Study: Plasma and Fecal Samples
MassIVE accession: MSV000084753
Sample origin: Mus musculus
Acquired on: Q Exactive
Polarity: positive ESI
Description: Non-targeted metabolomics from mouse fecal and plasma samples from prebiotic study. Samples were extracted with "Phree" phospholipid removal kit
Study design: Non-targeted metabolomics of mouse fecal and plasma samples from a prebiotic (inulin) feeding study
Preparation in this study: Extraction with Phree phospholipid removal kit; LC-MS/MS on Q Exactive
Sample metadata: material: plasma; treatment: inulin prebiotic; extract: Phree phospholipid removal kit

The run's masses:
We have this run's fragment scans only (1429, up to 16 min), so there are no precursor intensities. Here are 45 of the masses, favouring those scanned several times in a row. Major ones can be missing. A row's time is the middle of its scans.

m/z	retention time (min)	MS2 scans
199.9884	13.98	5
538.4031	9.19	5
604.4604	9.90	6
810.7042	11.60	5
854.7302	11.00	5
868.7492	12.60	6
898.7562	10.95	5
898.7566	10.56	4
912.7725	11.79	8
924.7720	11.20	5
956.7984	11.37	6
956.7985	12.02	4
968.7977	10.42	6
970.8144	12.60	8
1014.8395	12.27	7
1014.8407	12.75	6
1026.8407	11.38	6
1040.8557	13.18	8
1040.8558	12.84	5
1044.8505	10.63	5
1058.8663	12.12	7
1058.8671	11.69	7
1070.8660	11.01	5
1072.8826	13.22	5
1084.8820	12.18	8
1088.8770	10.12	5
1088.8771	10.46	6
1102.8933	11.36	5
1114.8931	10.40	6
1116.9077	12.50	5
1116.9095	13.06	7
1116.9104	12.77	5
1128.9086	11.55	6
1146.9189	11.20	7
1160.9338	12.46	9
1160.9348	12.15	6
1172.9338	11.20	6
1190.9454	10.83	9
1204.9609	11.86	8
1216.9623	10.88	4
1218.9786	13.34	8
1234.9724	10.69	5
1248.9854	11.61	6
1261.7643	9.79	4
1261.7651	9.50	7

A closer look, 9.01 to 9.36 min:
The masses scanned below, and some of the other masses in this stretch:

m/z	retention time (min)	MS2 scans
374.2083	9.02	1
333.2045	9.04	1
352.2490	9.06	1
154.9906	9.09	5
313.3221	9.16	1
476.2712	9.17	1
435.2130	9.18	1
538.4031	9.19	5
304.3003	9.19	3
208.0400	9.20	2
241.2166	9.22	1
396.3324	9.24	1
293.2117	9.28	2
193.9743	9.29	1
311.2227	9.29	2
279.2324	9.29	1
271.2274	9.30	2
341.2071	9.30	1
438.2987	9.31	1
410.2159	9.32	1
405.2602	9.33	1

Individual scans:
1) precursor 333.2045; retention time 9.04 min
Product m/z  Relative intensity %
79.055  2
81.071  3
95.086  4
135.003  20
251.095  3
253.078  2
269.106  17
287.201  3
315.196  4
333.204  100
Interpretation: The ion is C18H30NaO4+. Another ion of the same compound would help confirm this.

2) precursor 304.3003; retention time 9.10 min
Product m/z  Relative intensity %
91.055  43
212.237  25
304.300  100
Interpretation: Benzododecinium, CCCCCCCCCCCC[N+](C)(C)Cc1ccccc1 or a close isomer (C21H38N, [M]+). Estimated probability 0.97. Class: Benzene and substituted derivatives.
Peak formulas, by exact mass:
  91.055 C7H7+
  212.237 C14H30N+ loss of C7H8
  304.300 precursor

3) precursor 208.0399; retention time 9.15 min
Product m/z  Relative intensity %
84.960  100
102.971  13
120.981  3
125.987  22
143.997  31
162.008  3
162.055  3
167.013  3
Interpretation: Likely calcium adduct ion: CaC7H10N3O2+. Estimated probability 0.80.

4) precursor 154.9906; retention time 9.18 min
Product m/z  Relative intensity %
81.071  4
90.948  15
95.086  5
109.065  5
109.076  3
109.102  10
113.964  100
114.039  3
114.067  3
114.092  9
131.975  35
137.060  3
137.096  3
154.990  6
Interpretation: Likely iron adduct ion: FeC4H7N2O+. Estimated probability 0.92.

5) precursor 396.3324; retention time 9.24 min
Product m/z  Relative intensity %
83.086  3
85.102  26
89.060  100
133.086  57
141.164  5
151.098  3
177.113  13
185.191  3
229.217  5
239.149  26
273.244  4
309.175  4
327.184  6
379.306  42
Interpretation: [M+NH4]+ of C20H42O6; a weak lead is 2-[2-[2-[2-(2-decoxyethoxy)ethoxy]ethoxy]ethoxy]ethanol, CCCCCCCCCCOCCOCCOCCOCCOCCO or something close to it. Estimated probability 0.51. Class: Organooxygen compounds.
Peak formulas, by exact mass:
  85.102 C6H13+
  89.060 C4H9O2+
  133.086 C6H13O3+
  141.164 C10H21+
  177.113 C8H17O4+
  239.149 C10H23O6+
  379.306 C20H43O6+ loss of NH3

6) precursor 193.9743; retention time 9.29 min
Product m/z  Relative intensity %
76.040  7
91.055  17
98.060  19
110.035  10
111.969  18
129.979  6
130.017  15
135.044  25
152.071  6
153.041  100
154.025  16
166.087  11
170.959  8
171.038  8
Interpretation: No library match. No formula scored well.

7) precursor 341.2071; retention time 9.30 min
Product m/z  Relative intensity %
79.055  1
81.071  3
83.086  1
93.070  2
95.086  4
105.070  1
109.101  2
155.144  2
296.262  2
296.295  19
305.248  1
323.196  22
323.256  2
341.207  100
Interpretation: Tentative composition C17H29N2O5+. The call may need more than this one scan.

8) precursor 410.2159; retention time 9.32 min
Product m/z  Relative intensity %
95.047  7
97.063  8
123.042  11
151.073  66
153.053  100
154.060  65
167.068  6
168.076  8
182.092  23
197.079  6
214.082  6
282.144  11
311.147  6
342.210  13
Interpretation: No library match. Ranked ion formulas (unconfirmed): C19H33NNaO7+, score 0.15.

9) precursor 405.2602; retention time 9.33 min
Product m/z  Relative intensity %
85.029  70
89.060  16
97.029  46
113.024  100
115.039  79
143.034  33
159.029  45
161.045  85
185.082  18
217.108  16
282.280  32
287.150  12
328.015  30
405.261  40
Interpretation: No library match. No formula scored well. Low-mass fragments fit 159.029 C6H7O5+, 143.034 C6H7O4+, 115.039 C5H7O3+, 113.024 C5H5O3+, 97.029 C5H5O2+, 89.060 C4H9O2+, 85.029 C4H5O2+.

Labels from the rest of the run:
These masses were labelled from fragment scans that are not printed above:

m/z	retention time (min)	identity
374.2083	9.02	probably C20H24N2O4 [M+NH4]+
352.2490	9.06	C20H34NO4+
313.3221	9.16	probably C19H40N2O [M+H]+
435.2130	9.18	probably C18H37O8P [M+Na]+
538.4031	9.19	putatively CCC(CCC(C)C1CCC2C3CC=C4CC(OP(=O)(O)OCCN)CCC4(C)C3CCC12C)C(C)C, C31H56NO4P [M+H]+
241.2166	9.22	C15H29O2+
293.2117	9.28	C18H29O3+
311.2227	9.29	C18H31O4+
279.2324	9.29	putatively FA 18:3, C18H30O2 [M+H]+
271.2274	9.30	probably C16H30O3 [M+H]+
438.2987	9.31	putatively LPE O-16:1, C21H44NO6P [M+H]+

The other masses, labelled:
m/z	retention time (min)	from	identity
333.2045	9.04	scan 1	probably C18H30NaO4+
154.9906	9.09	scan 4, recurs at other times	probably an iron adduct ion (perhaps background, or a peak's tail)
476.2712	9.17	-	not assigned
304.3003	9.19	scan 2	Benzododecinium or an isomer, C21H38N [M]+, usually a lab contaminant
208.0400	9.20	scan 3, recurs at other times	probably a calcium adduct ion (perhaps background, or a peak's tail)
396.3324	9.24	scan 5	tentatively 2-[2-[2-[2-(2-decoxyethoxy)ethoxy]ethoxy]ethoxy]ethanol or an isomer, C20H42O6 [M+NH4]+, usually a lab contaminant
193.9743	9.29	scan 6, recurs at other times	not assigned (perhaps background, or a peak's tail)
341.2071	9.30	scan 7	tentatively C17H29N2O5+
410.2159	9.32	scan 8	not assigned
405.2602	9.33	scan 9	not assigned